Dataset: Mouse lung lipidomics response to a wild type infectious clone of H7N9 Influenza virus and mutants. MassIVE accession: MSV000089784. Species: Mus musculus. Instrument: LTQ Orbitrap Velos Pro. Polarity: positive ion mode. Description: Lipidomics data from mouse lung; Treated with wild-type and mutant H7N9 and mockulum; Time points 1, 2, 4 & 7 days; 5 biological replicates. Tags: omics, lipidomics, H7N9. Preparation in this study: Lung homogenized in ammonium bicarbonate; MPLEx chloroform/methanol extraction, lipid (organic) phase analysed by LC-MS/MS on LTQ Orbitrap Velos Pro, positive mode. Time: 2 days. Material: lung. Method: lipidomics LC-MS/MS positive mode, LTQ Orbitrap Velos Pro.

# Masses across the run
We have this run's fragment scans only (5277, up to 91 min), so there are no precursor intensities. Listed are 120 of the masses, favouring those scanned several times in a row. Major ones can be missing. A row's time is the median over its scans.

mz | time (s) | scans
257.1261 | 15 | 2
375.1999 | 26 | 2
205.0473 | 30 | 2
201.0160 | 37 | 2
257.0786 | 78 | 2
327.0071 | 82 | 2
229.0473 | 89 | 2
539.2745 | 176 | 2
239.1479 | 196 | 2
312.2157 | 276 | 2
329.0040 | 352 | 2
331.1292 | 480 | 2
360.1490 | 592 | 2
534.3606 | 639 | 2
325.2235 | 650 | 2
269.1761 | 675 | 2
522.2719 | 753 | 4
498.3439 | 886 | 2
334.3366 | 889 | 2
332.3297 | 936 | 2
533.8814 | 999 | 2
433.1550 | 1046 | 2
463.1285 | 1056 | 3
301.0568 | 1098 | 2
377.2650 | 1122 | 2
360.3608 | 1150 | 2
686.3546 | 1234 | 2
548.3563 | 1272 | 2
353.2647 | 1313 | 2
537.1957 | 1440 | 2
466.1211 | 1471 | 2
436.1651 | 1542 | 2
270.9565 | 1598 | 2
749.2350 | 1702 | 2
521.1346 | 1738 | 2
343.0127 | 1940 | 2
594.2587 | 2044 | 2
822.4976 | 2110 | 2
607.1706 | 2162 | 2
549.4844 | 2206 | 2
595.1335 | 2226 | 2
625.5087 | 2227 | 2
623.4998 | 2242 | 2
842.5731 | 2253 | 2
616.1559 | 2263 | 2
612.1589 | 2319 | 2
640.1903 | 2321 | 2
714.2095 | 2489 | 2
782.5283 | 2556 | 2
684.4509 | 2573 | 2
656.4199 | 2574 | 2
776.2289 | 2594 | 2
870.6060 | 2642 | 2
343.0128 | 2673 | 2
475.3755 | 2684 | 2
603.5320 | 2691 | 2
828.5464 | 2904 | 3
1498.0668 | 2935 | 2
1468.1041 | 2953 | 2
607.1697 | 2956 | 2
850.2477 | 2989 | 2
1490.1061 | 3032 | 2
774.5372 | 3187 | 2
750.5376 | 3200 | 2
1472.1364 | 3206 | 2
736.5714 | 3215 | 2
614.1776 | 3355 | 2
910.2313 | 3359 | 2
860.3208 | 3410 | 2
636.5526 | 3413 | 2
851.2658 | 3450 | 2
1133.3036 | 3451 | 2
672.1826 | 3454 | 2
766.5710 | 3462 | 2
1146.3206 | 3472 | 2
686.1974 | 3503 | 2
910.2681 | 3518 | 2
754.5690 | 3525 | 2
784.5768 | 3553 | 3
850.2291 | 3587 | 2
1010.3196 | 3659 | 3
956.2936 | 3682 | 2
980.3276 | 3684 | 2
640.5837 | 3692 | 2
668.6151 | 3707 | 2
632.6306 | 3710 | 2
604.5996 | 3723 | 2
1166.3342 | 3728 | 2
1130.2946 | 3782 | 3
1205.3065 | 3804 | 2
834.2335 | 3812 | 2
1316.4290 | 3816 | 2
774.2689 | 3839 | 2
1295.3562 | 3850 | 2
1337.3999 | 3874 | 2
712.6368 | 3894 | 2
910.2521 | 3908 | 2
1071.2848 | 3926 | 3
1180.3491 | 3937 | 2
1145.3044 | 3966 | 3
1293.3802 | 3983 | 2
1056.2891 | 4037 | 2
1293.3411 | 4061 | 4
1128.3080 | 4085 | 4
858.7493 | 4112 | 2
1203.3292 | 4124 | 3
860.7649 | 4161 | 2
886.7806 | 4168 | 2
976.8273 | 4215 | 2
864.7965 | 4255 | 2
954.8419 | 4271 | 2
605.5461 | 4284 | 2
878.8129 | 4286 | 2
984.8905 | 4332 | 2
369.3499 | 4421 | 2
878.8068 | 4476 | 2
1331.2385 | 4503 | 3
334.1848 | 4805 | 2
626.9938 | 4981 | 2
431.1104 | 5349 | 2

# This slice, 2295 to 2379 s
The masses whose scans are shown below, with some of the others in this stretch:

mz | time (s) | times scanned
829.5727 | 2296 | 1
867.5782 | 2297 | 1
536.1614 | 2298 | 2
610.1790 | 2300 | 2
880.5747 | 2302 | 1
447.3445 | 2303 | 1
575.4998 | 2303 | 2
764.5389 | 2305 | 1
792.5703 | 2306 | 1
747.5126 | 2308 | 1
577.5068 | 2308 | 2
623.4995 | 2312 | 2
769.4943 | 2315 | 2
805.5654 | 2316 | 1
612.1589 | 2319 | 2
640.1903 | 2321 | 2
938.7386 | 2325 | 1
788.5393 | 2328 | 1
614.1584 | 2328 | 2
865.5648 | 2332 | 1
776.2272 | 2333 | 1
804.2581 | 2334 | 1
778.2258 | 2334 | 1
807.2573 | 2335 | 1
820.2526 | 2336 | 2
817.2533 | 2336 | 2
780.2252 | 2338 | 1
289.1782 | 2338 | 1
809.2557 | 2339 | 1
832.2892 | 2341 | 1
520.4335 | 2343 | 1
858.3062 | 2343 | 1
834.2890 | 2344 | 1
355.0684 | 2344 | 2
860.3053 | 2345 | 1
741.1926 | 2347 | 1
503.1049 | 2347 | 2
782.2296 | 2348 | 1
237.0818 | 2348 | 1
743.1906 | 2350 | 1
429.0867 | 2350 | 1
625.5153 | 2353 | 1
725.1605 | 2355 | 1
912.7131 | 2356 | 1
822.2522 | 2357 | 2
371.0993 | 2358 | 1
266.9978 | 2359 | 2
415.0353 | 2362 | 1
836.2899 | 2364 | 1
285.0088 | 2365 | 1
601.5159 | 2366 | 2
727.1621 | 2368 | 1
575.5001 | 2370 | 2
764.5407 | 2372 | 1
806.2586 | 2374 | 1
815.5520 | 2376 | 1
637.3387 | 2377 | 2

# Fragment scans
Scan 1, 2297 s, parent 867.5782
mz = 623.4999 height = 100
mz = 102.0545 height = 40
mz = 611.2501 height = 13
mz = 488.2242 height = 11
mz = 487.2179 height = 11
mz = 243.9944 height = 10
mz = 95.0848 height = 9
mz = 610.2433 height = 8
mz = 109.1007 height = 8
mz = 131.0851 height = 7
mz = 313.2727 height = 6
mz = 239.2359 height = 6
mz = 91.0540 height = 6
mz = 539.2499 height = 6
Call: Probably PS 41:6, C47H80NO10P, as [M+NH4]+.
Annotated peaks: 91.0540: C7H7+; 95.0848: C7H11+; 102.0545: C4H8NO2+; 109.1007: C8H13+; 131.0851: C10H11+; 239.2359: C16H31O+; 313.2727: C19H37O3+; 487.2179: C22H36N2O8P+; 488.2242: C22H37N2O8P+•; 539.2499: C26H40N2O8P+

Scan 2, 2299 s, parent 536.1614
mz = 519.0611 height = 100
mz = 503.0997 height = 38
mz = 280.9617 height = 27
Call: Likely siloxane background ion. This scan alone may not settle the call.

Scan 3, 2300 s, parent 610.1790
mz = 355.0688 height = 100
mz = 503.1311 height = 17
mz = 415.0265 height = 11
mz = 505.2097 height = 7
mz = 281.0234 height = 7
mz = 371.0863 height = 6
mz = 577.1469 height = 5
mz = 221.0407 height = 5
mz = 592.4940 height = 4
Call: Likely siloxane background ion.

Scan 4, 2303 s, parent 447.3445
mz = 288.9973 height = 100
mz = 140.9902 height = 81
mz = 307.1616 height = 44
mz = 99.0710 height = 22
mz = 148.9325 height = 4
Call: Tentative composition C28H47O4+. Some main peaks are unassigned, so the spectrum may be mixed.

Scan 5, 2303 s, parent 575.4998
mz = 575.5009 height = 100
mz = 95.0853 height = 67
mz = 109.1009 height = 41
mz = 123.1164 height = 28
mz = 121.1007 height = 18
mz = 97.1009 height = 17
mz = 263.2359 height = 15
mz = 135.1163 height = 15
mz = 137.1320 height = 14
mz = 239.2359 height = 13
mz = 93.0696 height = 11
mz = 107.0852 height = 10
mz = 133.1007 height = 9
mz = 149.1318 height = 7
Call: Ion C37H67O4+, likely [M+H-H2O]+ of C37H68O5; structure open. Class: Glycerolipids.
Annotated peaks: 93.0696: C7H9+; 95.0853: C7H11+; 97.1009: C7H13+; 107.0852: C8H11+; 109.1009: C8H13+; 121.1007: C9H13+; 123.1164: C9H15+; 133.1007: C10H13+; 135.1163: C10H15+; 137.1320: C10H17+; 149.1318: C11H17+; 239.2359: C16H31O+; 263.2359: C18H31O+; 575.5009: C37H67O4+ precursor

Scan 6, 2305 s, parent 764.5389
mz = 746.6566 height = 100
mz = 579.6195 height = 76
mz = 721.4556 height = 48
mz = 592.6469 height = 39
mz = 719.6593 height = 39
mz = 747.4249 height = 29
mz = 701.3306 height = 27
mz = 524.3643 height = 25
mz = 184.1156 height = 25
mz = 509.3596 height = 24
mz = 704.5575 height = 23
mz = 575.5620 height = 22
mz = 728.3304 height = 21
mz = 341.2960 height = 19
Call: Tentative composition C40H79NO10P+. Some main peaks are unassigned, so the spectrum may be mixed.

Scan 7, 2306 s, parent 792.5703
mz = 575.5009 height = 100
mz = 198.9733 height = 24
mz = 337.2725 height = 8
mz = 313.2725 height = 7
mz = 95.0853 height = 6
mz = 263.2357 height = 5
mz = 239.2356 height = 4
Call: Tentative composition C42H83NO10P+.
Annotated peaks: 95.0853: C7H11+; 239.2356: C16H31O+; 263.2357: C18H31O+; 313.2725: C19H37O3+; 337.2725: C21H37O3+; 575.5009: C37H67O4+

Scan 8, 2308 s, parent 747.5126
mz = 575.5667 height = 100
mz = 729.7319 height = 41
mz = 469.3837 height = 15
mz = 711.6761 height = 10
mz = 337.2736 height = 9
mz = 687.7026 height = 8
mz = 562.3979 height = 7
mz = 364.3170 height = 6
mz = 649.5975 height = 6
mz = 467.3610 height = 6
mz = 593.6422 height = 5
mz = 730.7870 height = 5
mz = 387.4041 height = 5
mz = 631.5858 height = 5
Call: Tentative composition C40H76O10P+.
Annotated peaks: 337.2736: C21H37O3+; 467.3610: C28H52O3P+

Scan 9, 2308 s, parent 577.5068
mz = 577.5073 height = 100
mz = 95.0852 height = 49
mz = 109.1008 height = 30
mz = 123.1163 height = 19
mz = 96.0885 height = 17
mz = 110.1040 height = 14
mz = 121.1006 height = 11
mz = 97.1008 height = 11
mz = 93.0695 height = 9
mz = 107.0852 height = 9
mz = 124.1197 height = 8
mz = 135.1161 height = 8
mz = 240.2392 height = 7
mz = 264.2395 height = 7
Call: Fragments with one fitting formula: 135.1161 C10H15+, 123.1163 C9H15+, 121.1006 C9H13+, 109.1008 C8H13+, 107.0852 C8H11+, 97.1008 C7H13+, 95.0852 C7H11+, 93.0695 C7H9+. Candidate ion formulas, none certain: C37H70O2P+, score 0.51; C39H65N2O+, score 0.48. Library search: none.

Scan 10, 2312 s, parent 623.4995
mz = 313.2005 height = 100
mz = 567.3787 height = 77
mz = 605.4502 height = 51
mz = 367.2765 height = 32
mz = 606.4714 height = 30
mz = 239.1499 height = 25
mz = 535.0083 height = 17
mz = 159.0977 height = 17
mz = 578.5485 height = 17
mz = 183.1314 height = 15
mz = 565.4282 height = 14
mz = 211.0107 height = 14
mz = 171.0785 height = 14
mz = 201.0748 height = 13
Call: Composition C41H67O4+; not identified further. This scan alone may not settle the call. Some main peaks are unassigned, so the spectrum may be mixed.

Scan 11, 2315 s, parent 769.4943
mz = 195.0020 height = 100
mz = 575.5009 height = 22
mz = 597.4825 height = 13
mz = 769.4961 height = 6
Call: Ion C40H75NaO10P+, likely [M+Na]+ of C40H75O10P; structure open. Class: Glycerophospholipids.
Annotated peaks: 195.0020: C3H9NaO6P+; 769.4961: C40H75NaO10P+ precursor

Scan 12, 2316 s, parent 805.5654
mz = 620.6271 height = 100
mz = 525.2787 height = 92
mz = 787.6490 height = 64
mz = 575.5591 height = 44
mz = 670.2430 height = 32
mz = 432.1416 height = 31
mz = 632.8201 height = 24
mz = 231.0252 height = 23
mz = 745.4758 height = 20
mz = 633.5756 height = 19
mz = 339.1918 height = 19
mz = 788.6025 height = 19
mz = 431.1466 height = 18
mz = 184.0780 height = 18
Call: Tentative composition C42H82N2O10P+.

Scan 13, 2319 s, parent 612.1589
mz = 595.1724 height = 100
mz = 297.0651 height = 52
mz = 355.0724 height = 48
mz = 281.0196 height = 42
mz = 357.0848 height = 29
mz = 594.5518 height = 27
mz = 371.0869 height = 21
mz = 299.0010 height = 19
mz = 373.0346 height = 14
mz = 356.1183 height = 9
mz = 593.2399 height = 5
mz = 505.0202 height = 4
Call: Likely siloxane background ion. This scan alone may not settle the call.

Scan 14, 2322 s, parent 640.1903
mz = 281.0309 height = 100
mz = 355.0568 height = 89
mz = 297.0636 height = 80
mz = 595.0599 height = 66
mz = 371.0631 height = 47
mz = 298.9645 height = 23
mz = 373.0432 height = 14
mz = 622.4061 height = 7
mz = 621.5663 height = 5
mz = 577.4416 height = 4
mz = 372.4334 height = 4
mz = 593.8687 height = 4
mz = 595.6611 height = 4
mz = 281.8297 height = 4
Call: Likely siloxane background ion. This scan alone may not settle the call.

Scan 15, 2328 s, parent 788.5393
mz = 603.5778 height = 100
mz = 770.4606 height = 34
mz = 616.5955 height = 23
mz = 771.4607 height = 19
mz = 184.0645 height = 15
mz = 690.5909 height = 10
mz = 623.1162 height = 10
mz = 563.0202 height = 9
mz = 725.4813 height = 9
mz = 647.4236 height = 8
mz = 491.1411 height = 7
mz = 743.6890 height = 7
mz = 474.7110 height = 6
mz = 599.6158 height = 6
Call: Tentative composition C42H79NO10P+.

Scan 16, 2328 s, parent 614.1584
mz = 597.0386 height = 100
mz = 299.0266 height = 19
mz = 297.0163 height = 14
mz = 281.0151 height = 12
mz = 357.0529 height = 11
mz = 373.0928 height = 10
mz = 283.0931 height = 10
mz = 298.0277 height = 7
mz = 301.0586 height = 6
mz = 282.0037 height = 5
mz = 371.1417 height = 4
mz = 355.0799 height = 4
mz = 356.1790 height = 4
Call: Likely siloxane background ion. This scan alone may not settle the call.

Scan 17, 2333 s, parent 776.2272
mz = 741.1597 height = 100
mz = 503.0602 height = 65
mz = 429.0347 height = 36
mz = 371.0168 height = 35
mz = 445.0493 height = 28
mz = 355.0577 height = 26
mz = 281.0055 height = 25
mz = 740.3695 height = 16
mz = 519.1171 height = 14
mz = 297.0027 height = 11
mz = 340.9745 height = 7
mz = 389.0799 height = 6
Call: Likely siloxane background ion. This scan alone may not settle the call.

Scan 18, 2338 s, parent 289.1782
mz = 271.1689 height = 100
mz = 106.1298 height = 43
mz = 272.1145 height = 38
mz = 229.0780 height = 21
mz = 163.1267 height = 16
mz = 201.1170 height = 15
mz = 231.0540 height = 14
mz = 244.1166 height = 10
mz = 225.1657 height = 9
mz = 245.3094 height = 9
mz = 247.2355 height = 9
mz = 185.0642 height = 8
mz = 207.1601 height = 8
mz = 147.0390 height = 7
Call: Composition C18H25O3+; not identified further. Some main peaks are unassigned, so the spectrum may be mixed.

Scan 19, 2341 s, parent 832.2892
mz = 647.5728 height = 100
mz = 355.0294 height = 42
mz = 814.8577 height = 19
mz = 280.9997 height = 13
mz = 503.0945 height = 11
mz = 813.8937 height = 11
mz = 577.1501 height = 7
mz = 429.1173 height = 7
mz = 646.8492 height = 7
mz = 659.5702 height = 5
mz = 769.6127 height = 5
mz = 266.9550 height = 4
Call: Likely siloxane background ion. This scan alone may not settle the call.

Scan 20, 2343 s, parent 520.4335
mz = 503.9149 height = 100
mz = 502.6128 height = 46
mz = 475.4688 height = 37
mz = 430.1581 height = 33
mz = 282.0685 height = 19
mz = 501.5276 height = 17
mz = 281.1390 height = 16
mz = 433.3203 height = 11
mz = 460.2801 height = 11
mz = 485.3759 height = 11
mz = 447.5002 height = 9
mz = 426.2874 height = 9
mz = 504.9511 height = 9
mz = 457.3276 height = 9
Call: Tentative composition C32H58NO4+. This scan alone may not settle the call. Some main peaks are unassigned, so the spectrum may be mixed.

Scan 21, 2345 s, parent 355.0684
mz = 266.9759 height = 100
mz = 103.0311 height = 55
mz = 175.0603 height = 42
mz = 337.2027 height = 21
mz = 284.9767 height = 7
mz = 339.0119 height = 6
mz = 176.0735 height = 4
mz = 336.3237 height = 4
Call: Likely siloxane background ion. This scan alone may not settle the call.

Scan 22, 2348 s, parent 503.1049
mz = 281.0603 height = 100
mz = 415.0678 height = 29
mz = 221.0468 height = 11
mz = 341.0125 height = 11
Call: Likely siloxane background ion. This scan alone may not settle the call.

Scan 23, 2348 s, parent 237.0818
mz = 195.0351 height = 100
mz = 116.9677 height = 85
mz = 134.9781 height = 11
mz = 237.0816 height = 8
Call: Likely inorganic or metal-containing ion.

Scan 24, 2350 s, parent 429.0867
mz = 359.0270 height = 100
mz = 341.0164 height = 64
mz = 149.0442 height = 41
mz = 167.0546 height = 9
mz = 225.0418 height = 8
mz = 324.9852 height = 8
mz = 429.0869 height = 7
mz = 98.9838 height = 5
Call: Likely siloxane background ion.

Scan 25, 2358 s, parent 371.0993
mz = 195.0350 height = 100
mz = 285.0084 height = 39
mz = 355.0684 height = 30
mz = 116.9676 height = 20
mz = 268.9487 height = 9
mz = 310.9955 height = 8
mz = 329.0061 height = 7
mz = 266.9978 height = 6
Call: Likely siloxane background ion.

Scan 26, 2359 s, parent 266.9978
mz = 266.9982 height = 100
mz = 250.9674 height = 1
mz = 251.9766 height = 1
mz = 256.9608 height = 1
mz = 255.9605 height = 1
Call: Likely inorganic or metal-containing ion.

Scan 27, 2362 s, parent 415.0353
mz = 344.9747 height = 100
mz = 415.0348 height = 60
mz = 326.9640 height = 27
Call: Likely inorganic or metal-containing ion.

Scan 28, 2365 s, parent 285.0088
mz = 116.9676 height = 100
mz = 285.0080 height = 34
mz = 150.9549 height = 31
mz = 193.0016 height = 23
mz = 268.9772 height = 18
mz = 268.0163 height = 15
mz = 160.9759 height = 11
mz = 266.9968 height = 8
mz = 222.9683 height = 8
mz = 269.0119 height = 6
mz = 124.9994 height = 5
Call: Likely inorganic or metal-containing ion.

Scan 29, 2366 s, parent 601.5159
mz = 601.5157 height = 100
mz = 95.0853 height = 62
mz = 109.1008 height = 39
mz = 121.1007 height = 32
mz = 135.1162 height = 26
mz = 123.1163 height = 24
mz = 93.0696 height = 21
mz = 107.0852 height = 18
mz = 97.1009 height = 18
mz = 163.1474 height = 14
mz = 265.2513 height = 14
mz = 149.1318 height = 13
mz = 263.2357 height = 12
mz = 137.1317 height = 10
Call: Ion C39H69O4+, likely [M+H-H2O]+ of C39H70O5; structure open.
Annotated peaks: 93.0696: C7H9+; 95.0853: C7H11+; 97.1009: C7H13+; 107.0852: C8H11+; 109.1008: C8H13+; 121.1007: C9H13+; 123.1163: C9H15+; 135.1162: C10H15+; 137.1317: C10H17+; 149.1318: C11H17+; 163.1474: C12H19+; 263.2357: C18H31O+; 265.2513: C18H33O+; 601.5157: C39H69O4+ precursor

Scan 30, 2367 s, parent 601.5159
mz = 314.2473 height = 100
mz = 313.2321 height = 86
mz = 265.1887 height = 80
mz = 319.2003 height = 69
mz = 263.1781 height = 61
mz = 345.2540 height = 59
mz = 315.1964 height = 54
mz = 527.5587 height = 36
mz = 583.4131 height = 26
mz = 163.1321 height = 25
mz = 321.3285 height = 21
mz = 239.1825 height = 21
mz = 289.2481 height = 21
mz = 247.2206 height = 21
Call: Tentative composition C39H69O4+. This scan alone may not settle the call. Some main peaks are unassigned, so the spectrum may be mixed.

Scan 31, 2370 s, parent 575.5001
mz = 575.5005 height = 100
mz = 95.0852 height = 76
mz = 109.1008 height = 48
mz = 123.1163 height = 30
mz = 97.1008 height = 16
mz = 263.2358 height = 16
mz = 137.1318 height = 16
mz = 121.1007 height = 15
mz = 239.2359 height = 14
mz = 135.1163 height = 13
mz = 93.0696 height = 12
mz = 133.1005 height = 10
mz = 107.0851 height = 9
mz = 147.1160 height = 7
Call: Tentative composition C37H67O4+.
Annotated peaks: 93.0696: C7H9+; 95.0852: C7H11+; 97.1008: C7H13+; 107.0851: C8H11+; 109.1008: C8H13+; 121.1007: C9H13+; 123.1163: C9H15+; 133.1005: C10H13+; 135.1163: C10H15+; 137.1318: C10H17+; 147.1160: C11H15+; 239.2359: C16H31O+; 263.2358: C18H31O+; 575.5005: C37H67O4+ precursor

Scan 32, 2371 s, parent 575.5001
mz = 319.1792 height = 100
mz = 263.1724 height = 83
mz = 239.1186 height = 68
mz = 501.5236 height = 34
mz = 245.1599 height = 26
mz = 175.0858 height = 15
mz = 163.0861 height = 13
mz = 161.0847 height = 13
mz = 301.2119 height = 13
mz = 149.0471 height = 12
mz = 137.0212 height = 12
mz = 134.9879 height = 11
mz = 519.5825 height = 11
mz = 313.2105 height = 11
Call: Composition C37H67O4+; not identified further. This scan alone may not settle the call. Some main peaks are unassigned, so the spectrum may be mixed.

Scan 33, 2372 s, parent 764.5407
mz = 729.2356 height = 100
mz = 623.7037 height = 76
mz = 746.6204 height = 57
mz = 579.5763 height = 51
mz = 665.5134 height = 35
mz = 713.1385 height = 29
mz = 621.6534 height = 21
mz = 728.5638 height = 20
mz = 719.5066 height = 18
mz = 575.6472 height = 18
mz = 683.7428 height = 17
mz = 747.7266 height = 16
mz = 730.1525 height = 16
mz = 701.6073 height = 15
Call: Tentative composition C40H79NO10P+. Some main peaks are unassigned, so the spectrum may be mixed.

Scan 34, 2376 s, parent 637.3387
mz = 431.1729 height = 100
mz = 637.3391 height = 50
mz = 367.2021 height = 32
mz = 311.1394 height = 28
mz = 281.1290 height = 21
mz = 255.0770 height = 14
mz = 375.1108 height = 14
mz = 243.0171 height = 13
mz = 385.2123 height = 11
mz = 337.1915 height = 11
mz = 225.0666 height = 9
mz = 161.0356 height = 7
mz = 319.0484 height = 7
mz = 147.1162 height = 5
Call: Fragments with one fitting formula: 147.1162 C11H15+. Candidate ion formulas, none certain: C34H55O7P2+, score 0.29. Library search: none.

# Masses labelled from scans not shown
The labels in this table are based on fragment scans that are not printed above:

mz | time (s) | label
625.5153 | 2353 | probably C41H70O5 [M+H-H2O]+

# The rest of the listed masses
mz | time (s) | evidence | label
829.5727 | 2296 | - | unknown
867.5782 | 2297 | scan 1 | likely PS 41:6, C47H80NO10P [M+NH4]+
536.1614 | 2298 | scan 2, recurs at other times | probably a siloxane background ion (perhaps background, or a peak's tail)
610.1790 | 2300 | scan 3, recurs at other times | probably a siloxane background ion (perhaps background, or a peak's tail)
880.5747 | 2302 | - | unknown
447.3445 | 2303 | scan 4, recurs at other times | tentatively C28H47O4+ (the spectrum may be mixed) (perhaps background, or a peak's tail)
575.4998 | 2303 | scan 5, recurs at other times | probably C37H68O5 [M+H-H2O]+ (perhaps background, or a peak's tail)
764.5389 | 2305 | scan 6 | tentatively C40H79NO10P+ (the spectrum may be mixed)
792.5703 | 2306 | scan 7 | tentatively C42H83NO10P+
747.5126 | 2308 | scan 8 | tentatively C40H76O10P+
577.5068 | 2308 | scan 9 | unknown
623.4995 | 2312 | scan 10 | probably C41H67O4+ (the spectrum may be mixed)
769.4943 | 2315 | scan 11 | probably C40H75O10P [M+Na]+
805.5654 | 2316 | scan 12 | tentatively C42H82N2O10P+
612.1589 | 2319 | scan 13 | probably a siloxane background ion
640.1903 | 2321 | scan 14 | probably a siloxane background ion
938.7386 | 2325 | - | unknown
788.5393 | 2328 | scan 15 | tentatively C42H79NO10P+
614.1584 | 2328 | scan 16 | probably a siloxane background ion
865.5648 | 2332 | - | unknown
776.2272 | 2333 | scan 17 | probably a siloxane background ion
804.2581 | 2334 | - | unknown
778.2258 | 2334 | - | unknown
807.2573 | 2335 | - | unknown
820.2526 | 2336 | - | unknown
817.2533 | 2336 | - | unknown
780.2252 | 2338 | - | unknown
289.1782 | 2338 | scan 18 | probably C18H25O3+ (the spectrum may be mixed)
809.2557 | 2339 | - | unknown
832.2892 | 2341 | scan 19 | probably a siloxane background ion
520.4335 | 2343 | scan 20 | tentatively C32H58NO4+ (the spectrum may be mixed)
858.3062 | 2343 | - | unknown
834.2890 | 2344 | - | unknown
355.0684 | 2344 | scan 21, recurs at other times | probably a siloxane background ion (perhaps background, or a peak's tail)
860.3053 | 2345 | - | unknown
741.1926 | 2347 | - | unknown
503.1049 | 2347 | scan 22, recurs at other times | probably a siloxane background ion (perhaps background, or a peak's tail)
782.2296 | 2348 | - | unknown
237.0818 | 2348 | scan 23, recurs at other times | probably an inorganic or metal-containing ion (perhaps background, or a peak's tail)
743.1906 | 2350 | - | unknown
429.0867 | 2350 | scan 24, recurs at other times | probably a siloxane background ion (perhaps background, or a peak's tail)
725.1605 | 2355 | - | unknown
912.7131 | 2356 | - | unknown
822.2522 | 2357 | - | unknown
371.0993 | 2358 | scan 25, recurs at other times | probably a siloxane background ion (perhaps background, or a peak's tail)
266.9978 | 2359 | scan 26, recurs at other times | probably an inorganic or metal-containing ion (perhaps background, or a peak's tail)
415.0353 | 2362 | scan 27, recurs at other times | probably an inorganic or metal-containing ion (perhaps background, or a peak's tail)
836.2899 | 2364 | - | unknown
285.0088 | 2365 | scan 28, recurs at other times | probably an inorganic or metal-containing ion (perhaps background, or a peak's tail)
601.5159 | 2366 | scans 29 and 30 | probably C39H70O5 [M+H-H2O]+
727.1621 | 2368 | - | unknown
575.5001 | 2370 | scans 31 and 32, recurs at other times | tentatively C37H67O4+ (perhaps background, or a peak's tail)
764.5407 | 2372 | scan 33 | tentatively C40H79NO10P+ (the spectrum may be mixed)
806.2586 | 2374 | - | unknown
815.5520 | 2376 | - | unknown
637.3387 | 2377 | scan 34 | unknown